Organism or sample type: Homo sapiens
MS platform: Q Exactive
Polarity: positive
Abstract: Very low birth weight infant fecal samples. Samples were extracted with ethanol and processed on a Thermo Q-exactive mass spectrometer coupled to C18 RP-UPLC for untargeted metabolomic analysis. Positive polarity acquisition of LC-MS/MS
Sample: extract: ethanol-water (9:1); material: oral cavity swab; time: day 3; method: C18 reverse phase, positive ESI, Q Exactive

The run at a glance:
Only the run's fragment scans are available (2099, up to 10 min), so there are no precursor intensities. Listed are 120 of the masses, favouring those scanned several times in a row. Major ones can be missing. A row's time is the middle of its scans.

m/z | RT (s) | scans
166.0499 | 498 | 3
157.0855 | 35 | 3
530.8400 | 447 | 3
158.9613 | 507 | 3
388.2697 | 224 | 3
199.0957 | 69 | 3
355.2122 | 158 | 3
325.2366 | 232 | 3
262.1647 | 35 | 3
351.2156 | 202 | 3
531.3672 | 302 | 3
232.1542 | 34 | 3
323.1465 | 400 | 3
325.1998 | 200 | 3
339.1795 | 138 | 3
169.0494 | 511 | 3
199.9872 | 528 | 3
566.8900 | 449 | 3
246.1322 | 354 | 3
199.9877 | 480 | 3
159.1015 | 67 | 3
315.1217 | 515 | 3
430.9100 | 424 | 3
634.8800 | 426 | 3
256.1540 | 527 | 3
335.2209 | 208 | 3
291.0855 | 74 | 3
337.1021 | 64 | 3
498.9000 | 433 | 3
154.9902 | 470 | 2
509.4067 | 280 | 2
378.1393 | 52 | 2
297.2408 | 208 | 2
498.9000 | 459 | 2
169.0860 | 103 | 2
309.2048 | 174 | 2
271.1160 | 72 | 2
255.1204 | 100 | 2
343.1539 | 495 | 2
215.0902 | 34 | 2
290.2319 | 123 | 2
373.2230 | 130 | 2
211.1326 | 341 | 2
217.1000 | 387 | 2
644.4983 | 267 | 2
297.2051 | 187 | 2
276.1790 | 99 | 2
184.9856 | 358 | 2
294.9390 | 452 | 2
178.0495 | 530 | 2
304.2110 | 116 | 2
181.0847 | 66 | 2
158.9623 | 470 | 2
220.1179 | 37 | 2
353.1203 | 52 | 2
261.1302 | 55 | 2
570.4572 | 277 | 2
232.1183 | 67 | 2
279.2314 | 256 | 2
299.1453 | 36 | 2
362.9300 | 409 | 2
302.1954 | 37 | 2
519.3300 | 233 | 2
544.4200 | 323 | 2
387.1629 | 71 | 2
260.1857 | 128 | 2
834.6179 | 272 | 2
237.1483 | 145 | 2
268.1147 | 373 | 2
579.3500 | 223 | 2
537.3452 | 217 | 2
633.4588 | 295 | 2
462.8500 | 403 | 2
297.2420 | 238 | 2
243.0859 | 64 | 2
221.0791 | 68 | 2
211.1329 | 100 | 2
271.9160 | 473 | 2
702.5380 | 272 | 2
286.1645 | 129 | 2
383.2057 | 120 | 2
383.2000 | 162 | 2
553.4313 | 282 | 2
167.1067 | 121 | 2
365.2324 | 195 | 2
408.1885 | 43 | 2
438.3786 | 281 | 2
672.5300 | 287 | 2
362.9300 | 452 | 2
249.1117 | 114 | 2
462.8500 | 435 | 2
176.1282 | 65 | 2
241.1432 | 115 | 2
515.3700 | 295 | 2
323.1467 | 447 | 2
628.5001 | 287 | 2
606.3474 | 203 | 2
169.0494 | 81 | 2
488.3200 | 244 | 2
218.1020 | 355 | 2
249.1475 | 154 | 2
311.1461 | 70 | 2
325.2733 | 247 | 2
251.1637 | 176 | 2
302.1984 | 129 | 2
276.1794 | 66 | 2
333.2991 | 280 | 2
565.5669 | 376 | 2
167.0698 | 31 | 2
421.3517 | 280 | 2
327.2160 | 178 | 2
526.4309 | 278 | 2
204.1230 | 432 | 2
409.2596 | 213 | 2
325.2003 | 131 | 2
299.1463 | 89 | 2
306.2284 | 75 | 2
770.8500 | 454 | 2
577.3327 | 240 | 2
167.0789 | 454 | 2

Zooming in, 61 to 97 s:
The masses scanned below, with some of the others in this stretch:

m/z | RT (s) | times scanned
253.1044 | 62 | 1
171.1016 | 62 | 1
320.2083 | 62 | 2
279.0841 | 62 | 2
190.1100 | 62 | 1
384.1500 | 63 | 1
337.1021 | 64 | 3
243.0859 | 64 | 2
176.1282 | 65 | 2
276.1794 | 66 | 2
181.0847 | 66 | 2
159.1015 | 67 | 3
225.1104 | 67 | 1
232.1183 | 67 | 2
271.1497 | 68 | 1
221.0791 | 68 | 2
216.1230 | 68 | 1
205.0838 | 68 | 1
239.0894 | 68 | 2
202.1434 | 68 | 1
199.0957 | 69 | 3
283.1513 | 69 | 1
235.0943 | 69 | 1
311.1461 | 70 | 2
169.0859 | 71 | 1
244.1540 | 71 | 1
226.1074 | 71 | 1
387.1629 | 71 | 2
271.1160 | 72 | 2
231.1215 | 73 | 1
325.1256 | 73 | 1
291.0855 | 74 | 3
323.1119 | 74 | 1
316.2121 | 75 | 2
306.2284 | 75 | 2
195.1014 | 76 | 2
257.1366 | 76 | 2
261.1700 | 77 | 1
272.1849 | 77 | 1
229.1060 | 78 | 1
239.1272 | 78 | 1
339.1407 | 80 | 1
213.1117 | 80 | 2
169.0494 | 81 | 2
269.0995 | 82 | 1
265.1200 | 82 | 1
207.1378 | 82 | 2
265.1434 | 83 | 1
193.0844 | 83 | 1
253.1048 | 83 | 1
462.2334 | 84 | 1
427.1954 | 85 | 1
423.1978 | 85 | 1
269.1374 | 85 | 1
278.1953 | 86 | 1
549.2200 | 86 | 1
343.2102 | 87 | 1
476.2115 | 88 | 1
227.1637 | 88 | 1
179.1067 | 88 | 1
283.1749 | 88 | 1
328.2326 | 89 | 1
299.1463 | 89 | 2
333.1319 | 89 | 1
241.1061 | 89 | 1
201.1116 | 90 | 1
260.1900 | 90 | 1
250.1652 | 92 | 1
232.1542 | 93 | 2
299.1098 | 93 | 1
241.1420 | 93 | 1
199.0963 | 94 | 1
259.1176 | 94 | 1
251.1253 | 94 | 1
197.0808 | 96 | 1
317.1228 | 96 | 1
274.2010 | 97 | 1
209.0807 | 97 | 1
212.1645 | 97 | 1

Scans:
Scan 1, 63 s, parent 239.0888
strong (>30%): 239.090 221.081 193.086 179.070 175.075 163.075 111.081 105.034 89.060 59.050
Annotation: Ion formula probably C12H15O5+. A better scan would help confirm this.
Peaks:
- 59.050 = C3H7O+
- 89.060 = C4H9O2+
- 105.034 = C7H5O+
- 111.081 = C7H11O+
- 163.075 = C10H11O2+ (loss of C2H4O3)
- 175.075 = C11H11O2+ (loss of CH2O2 + H2O)
- 179.070 = C10H11O3+ (loss of C2H4O2)
- 193.086 = C11H13O3+ (loss of CH2O2)
- 221.081 = C12H13O4+ (loss of H2O)
- 239.090 = precursor

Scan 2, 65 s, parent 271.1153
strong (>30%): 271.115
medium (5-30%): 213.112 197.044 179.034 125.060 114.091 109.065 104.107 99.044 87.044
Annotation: Ion formula probably C11H20NaO6+. This ion alone may not settle the call.
Peaks:
- 87.044 = C4H7O2+
- 99.044 = C5H7O2+
- 109.065 = C7H9O+
- 125.060 = C7H9O2+
- 213.112 = C11H17O4+
- 271.115 = precursor

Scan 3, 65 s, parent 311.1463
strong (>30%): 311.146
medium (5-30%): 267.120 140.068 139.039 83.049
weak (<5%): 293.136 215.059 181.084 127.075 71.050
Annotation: Ion formula probably C14H24NaO6+. This ion alone may not settle the call.
Peaks:
- 71.050 = C4H7O+
- 83.049 = C5H7O+
- 127.075 = C7H11O2+
- 139.039 = C7H7O3+
- 181.084 = C8H14NaO3+
- 267.120 = C12H20NaO5+ (loss of C2H4O)
- 293.136 = C14H22NaO5+ (loss of H2O)
- 311.146 = precursor

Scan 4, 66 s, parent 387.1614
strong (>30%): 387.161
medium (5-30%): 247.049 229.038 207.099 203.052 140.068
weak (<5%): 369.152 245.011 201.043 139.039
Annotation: C16H28NaO9+; most likely C16H28O9 as [M+Na]+. No structure assigned.
Peaks:
- 139.039 = C7H7O3+
- 203.052 = C6H12NaO6+
- 207.099 = C10H16NaO3+
- 369.152 = C16H26NaO8+ (loss of H2O)
- 387.161 = precursor

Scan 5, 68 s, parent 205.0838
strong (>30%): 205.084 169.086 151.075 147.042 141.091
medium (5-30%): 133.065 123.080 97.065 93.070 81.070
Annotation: Ion formula probably C10H14NaO3+. A better scan would help confirm this.
Peaks:
- 81.070 = C6H9+
- 93.070 = C7H9+
- 97.065 = C6H9O+
- 133.065 = C9H9O+
- 141.091 = C8H13O2+ (loss of C2HNaO)
- 147.042 = C7H8NaO2+ (loss of C3H6O)
- 151.075 = C9H11O2+ (loss of CH3NaO)
- 169.086 = C9H13O3+ (loss of CHNa)
- 205.084 = precursor

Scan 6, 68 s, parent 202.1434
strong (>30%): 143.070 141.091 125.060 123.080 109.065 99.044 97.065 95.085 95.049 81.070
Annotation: C10H20NO3+; most likely C10H16O3 as [M+NH4]+. No structure assigned.
Peaks:
- 81.070 = C6H9+
- 95.049 = C6H7O+
- 95.085 = C7H11+
- 97.065 = C6H9O+
- 99.044 = C5H7O2+
- 109.065 = C7H9O+
- 125.060 = C7H9O2+
- 141.091 = C8H13O2+ (loss of C2H7NO)
- 143.070 = C7H11O3+ (loss of C3H9N)

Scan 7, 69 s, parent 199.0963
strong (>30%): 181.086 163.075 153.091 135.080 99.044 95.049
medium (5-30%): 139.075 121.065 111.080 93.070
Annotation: The ion is C10H15O4+.
Peaks:
- 93.070 = C7H9+
- 95.049 = C6H7O+
- 99.044 = C5H7O2+
- 111.080 = C7H11O+ (loss of C3H4O3)
- 121.065 = C8H9O+ (loss of C2H6O3)
- 139.075 = C8H11O2+ (loss of C2H4O2)
- 163.075 = C10H11O2+ (loss of 2 H2O)
- 181.086 = C10H13O3+ (loss of H2O)

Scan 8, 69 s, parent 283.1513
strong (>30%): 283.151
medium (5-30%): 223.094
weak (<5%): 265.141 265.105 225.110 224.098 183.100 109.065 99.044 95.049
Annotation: C13H24NaO5+; most likely C13H24O5 as [M+Na]+. No structure assigned.
Peaks:
- 95.049 = C6H7O+
- 99.044 = C5H7O2+
- 109.065 = C7H9O+
- 183.100 = C8H16NaO3+
- 223.094 = C10H16NaO4+ (loss of C3H8O)
- 265.141 = C13H22NaO4+ (loss of H2O)
- 283.151 = precursor

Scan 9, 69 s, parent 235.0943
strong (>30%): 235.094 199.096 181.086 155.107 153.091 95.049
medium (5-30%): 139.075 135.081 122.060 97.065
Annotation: Ion formula probably C11H16NaO4+. This ion alone may not settle the call.
Peaks:
- 95.049 = C6H7O+
- 97.065 = C6H9O+
- 139.075 = C8H11O2+ (loss of C3H5NaO2)
- 155.107 = C9H15O2+ (loss of C2HNaO2)
- 181.086 = C10H13O3+ (loss of CH3NaO)
- 199.096 = C10H15O4+ (loss of CHNa)
- 235.094 = precursor

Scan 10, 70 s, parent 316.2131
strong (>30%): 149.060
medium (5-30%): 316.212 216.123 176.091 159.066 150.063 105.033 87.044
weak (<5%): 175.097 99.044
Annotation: C16H30NO5+; most likely C16H29NO5 as [M+H]+. No structure assigned. A better scan would help confirm this.
Peaks:
- 87.044 = C4H7O2+
- 105.033 = C7H5O+
- 149.060 = C9H9O2+
- 159.066 = C7H11O4+
- 175.097 = C8H15O4+
- 176.091 = C7H14NO4+
- 216.123 = C10H18NO4+
- 316.212 = precursor
Chance of each structure for C16H29NO5 [M+H]+:
- COC(=O)CCC(=O)OCCN1C(C)(C)CC(O)CC1(C)C: 0.35
- C=C(CC(=O)OC)OOCCN1C(C)(C)CC(O)CC1(C)C: 0.04
- something else: 0.61

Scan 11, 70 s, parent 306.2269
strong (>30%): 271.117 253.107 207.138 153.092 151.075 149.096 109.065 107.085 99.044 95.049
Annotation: Ion formula probably C15H32NO5+. This ion alone may not settle the call.
Peaks:
- 95.049 = C6H7O+
- 99.044 = C5H7O2+
- 107.085 = C8H11+
- 109.065 = C7H9O+
- 151.075 = C9H11O2+
- 207.138 = C13H19O2+

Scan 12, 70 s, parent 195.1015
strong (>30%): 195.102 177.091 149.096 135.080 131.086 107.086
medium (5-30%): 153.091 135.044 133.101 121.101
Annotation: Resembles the [M+H]+ spectrum of Loliolide (CC1(C)CC(O)CC2(C)OC(=O)C=C12, m/z 197.1172); the precursor differs by -H2. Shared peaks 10, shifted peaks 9. Formula C11H14O3, [M+H]+. The scaffold is a hypothesis.
Peaks:
- 107.086 = C8H11+ (loss of C3H4O3)
- 131.086 = C10H11+ (loss of CH2O2 + H2O)
- 135.044 = C8H7O2+ (loss of C3H8O)
- 177.091 = C11H13O2+ (loss of H2O)
- 195.102 = precursor

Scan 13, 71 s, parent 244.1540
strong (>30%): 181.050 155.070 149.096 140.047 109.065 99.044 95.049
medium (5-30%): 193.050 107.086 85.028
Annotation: C12H22NO4+; most likely C12H18O4 as [M+NH4]+. No structure assigned.
Peaks:
- 85.028 = C4H5O2+
- 95.049 = C6H7O+
- 99.044 = C5H7O2+
- 107.086 = C8H11+
- 109.065 = C7H9O+
- 155.070 = C8H11O3+ (loss of C4H11NO)

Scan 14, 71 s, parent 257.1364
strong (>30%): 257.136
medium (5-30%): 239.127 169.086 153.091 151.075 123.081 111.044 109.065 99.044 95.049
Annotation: Formula candidates: C13H21O5+ 0.84. The first would be C13H20O5 as [M+H]+. Assuming C13H21O5+: peaks explained: 239.127 C13H19O4+, 169.086 C9H13O3+, 151.075 C9H11O2+, 111.044 C6H7O2+, 109.065 C7H9O+, 99.044 C5H7O2+, 95.049 C6H7O+. Losses from the precursor: H2O to 239.127.

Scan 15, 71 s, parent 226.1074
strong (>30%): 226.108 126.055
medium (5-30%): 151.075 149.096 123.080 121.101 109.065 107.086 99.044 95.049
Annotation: C11H16NO4+; most likely C11H15NO4 as [M+H]+. No structure assigned. A better scan would help confirm this.
Peaks:
- 95.049 = C6H7O+
- 99.044 = C5H7O2+
- 107.086 = C8H11+
- 109.065 = C7H9O+
- 126.055 = C6H8NO2+
- 151.075 = C9H11O2+ (loss of C2H5NO2)
- 226.108 = precursor

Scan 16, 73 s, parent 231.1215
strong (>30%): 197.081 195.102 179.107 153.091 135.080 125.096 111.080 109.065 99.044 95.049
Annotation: Ion formula probably C11H19O5+. A better scan would help confirm this.
Peaks:
- 95.049 = C6H7O+
- 99.044 = C5H7O2+
- 109.065 = C7H9O+
- 111.080 = C7H11O+
- 195.102 = C11H15O3+ (loss of 2 H2O)
- 197.081 = C10H13O4+

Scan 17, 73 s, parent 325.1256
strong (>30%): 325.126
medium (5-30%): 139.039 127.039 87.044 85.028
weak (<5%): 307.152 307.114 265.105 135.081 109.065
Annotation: Ion formula probably C14H22NaO7+. A better scan would help confirm this.
Peaks:
- 85.028 = C4H5O2+
- 87.044 = C4H7O2+
- 109.065 = C7H9O+
- 127.039 = C6H7O3+
- 139.039 = C7H7O3+
- 265.105 = C12H18NaO5+ (loss of C2H4O2)
- 307.114 = C14H20NaO6+ (loss of H2O)
- 325.126 = precursor
Chance of each structure for C14H22O7 [M+Na]+:
- CCC(CC(O)C(O)C(O)C1CC=CC(=O)O1)OC(C)=O: 0.10
- something else: 0.90

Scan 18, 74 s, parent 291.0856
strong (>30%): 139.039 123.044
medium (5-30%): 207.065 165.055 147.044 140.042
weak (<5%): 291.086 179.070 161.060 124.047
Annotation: epicatechin, C15H14O6, [M+H]+, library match (level 2). SMILES Oc1cc(O)c2c(c1)OC(c1ccc(O)c(O)c1)C(O)C2 Ambiguous: 3`,4,4`,5,7-Pentahydroxyflavan (Oc1cc(O)c2c(c1)OC(c1ccc(O)c(O)c1)CC2O) fits too. Compound class: Phenylpropanoids and polyketides > Flavonoids.
Peaks:
- 123.044 = C7H7O2+
- 139.039 = C7H7O3+
- 147.044 = C9H7O2+
- 161.060 = C10H9O2+
- 165.055 = C9H9O3+
- 179.070 = C10H11O3+
- 207.065 = C11H11O4+ (loss of C4H4O2)
- 291.086 = precursor

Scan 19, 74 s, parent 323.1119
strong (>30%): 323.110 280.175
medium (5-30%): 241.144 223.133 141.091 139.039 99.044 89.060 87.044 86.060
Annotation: By mass alone: 89.060 C4H9O2+, 87.044 C4H7O2+, 86.060 C4H8NO+.

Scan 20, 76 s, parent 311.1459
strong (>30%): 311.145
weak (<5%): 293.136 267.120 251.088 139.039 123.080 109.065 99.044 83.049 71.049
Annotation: Losses from the precursor: H2O to 293.136.

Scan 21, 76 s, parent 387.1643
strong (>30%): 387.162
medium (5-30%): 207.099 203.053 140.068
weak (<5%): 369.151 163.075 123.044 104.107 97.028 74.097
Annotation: C16H28NaO9+; most likely C16H28O9 as [M+Na]+. No structure assigned.
Peaks:
- 97.028 = C5H5O2+
- 123.044 = C7H7O2+
- 163.075 = C10H11O2+
- 203.053 = C6H12NaO6+
- 207.099 = C10H16NaO3+
- 369.151 = C16H26NaO8+ (loss of H2O)
- 387.162 = precursor

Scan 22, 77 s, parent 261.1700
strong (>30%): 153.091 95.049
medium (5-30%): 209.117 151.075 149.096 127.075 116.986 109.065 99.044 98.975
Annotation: Ion formula probably C13H25O5+.
Peaks:
- 95.049 = C6H7O+
- 99.044 = C5H7O2+
- 109.065 = C7H9O+
- 127.075 = C7H11O2+
- 209.117 = C12H17O3+

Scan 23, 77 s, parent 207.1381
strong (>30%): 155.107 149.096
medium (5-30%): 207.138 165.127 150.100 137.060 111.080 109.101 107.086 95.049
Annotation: C13H19O2+; most likely C13H18O2 as [M+H]+. No structure assigned.
Peaks:
- 95.049 = C6H7O+
- 107.086 = C8H11+
- 109.101 = C8H13+ (loss of C5H6O2)
- 111.080 = C7H11O+ (loss of C6H8O)
- 137.060 = C8H9O2+ (loss of C5H10)
- 155.107 = C9H15O2+ (loss of C4H4)
- 165.127 = C11H17O+ (loss of C2H2O)
- 207.138 = precursor

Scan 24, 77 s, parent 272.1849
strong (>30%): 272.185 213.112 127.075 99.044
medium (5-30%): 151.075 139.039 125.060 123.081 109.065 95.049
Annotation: C14H26NO4+; most likely C14H26NO4 as [M]+. No structure assigned.
Peaks:
- 95.049 = C6H7O+
- 99.044 = C5H7O2+
- 109.065 = C7H9O+
- 125.060 = C7H9O2+
- 127.075 = C7H11O2+
- 139.039 = C7H7O3+
- 213.112 = C11H17O4+ (loss of C3H9N)
- 272.185 = precursor

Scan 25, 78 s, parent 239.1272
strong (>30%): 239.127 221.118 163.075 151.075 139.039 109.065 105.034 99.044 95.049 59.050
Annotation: The ion is C13H19O4+.
Peaks:
- 59.050 = C3H7O+
- 95.049 = C6H7O+
- 99.044 = C5H7O2+
- 105.034 = C7H5O+
- 109.065 = C7H9O+
- 139.039 = C7H7O3+
- 151.075 = C9H11O2+ (loss of C4H8O2)
- 163.075 = C10H11O2+ (loss of C3H8O2)
- 221.118 = C13H17O3+ (loss of H2O)
- 239.127 = precursor

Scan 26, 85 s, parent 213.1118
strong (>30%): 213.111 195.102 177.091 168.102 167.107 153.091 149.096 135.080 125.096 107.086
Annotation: Ion formula probably C11H17O4+. A better scan would help confirm this.
Peaks:
- 107.086 = C8H11+
- 167.107 = C10H15O2+ (loss of CH2O2)
- 177.091 = C11H13O2+ (loss of 2 H2O)
- 195.102 = C11H15O3+ (loss of H2O)
- 213.111 = precursor

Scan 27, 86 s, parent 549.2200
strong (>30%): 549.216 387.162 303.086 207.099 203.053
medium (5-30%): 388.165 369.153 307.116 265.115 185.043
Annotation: Formula candidates: C28H34N2NaO8+ 0.09.

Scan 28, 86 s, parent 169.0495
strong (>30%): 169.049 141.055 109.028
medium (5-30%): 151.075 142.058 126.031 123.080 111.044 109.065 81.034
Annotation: C8H9O4+; most likely C8H8O4 as [M+H]+. No structure assigned.
Peaks:
- 81.034 = C5H5O+ (loss of C3H4O3)
- 109.028 = C6H5O2+ (loss of C2H4O2)
- 111.044 = C6H7O2+ (loss of C2H2O2)
- 141.055 = C7H9O3+ (loss of CO)
- 169.049 = precursor

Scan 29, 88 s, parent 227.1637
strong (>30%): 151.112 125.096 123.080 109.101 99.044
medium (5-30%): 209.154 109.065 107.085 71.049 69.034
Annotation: The ion is C13H23O3+.
Peaks:
- 69.034 = C4H5O+
- 71.049 = C4H7O+
- 99.044 = C5H7O2+
- 107.085 = C8H11+
- 109.065 = C7H9O+
- 109.101 = C8H13+
- 151.112 = C10H15O+ (loss of C3H8O2)
- 209.154 = C13H21O2+ (loss of H2O)

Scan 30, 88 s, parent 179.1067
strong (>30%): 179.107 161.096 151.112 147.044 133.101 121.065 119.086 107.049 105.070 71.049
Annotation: The ion is C11H15O2+.
Peaks:
- 71.049 = C4H7O+
- 105.070 = C8H9+ (loss of C3H6O2)
- 107.049 = C7H7O+ (loss of C4H8O)
- 119.086 = C9H11+ (loss of C2H4O2)
- 121.065 = C8H9O+ (loss of C3H6O)
- 151.112 = C10H15O+ (loss of CO)
- 161.096 = C11H13O+ (loss of H2O)
- 179.107 = precursor

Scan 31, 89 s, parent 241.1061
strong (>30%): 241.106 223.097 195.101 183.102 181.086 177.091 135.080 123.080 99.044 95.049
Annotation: The ion is C12H17O5+.
Peaks:
- 95.049 = C6H7O+
- 99.044 = C5H7O2+
- 177.091 = C11H13O2+ (loss of CH2O2 + H2O)
- 181.086 = C10H13O3+ (loss of C2H4O2)
- 183.102 = C10H15O3+ (loss of C2H2O2)
- 195.101 = C11H15O3+ (loss of CH2O2)
- 223.097 = C12H15O4+ (loss of H2O)
- 241.106 = precursor

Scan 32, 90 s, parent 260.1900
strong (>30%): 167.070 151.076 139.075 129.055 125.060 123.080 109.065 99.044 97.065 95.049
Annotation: Not annotated.

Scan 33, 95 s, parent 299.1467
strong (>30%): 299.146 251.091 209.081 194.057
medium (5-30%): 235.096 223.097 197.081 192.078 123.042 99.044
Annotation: The ion is C13H24NaO6+. A better scan would help confirm this.

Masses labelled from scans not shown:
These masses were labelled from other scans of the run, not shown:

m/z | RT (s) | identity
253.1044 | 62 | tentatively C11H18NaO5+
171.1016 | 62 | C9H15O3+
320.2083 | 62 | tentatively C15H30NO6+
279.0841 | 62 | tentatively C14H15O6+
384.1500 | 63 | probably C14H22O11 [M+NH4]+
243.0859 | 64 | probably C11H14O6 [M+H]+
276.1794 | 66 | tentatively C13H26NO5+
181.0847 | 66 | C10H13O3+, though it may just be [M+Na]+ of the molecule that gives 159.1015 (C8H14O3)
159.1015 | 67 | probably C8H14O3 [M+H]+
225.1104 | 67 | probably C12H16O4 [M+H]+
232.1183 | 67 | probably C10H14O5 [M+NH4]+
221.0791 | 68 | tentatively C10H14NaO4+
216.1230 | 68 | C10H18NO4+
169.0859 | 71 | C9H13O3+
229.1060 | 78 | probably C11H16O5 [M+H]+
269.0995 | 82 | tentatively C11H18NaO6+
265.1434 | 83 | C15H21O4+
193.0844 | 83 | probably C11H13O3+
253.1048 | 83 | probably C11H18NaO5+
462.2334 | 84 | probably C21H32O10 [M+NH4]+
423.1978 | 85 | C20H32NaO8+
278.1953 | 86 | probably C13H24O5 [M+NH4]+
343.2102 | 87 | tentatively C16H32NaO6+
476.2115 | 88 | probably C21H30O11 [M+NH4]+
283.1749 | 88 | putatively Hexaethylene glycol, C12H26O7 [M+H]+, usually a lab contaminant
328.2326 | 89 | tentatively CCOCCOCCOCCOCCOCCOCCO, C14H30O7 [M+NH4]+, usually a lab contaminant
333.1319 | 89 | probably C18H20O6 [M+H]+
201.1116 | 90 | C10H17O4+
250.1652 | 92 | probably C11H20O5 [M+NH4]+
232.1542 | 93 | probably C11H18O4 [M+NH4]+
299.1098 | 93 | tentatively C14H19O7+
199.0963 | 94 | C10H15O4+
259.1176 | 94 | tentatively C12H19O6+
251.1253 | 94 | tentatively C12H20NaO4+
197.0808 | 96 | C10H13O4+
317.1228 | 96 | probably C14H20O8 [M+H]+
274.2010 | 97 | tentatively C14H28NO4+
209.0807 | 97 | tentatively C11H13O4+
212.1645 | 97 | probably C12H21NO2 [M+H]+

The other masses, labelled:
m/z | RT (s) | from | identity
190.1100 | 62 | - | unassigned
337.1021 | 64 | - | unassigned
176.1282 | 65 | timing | probably [M+NH4]+ of the molecule that gives 159.1015 (C8H14O3)
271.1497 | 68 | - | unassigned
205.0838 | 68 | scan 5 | tentatively C10H14NaO3+
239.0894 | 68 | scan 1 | tentatively C12H15O5+
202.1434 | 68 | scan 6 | probably C10H16O3 [M+NH4]+
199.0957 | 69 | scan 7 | C10H15O4+
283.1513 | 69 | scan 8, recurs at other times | probably C13H24O5 [M+Na]+ (perhaps background, or a peak's tail)
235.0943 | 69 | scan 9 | tentatively C11H16NaO4+
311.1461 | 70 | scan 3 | tentatively C14H24NaO6+
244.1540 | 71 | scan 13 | probably C12H18O4 [M+NH4]+
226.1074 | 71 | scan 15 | probably C11H15NO4 [M+H]+
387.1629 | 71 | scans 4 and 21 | probably C16H28O9 [M+Na]+
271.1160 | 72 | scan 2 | tentatively C11H20NaO6+
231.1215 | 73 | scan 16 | tentatively C11H19O5+
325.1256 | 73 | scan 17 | tentatively C14H22NaO7+
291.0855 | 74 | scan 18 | putatively epicatechin or an isomer, C15H14O6 [M+H]+
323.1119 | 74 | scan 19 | unassigned
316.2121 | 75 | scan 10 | probably C16H29NO5 [M+H]+
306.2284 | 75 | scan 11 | tentatively C15H32NO5+
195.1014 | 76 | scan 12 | probably C11H14O3 [M+H]+
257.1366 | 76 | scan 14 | unassigned
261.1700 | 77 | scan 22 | tentatively C13H25O5+
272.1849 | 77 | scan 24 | probably C14H26NO4 [M]+
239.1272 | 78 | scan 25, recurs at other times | C13H19O4+ (perhaps background, or a peak's tail)
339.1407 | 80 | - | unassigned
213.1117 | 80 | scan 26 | tentatively C11H17O4+
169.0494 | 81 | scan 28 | probably C8H8O4 [M+H]+
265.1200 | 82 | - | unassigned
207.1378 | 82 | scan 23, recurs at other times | probably C13H18O2 [M+H]+ (perhaps background, or a peak's tail)
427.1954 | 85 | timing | probably [M+H-H2O]+ of the molecule that gives 462.2334 (C21H32O10)
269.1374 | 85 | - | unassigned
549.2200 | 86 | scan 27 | unassigned
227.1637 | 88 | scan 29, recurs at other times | C13H23O3+ (perhaps background, or a peak's tail)
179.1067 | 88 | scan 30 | C11H15O2+
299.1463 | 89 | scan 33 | probably C13H24NaO6+
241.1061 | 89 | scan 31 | C12H17O5+
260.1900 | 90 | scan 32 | unassigned
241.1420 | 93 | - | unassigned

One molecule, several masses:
- At 67 s, 2 masses probably come from one molecule, C8H14O3: 159.1015 [M+H]+ and 176.1282 [M+NH4]+.
- At 84 s, 2 masses probably come from one molecule, C21H32O10: 462.2334 [M+NH4]+ and 427.1954 [M+H-H2O]+.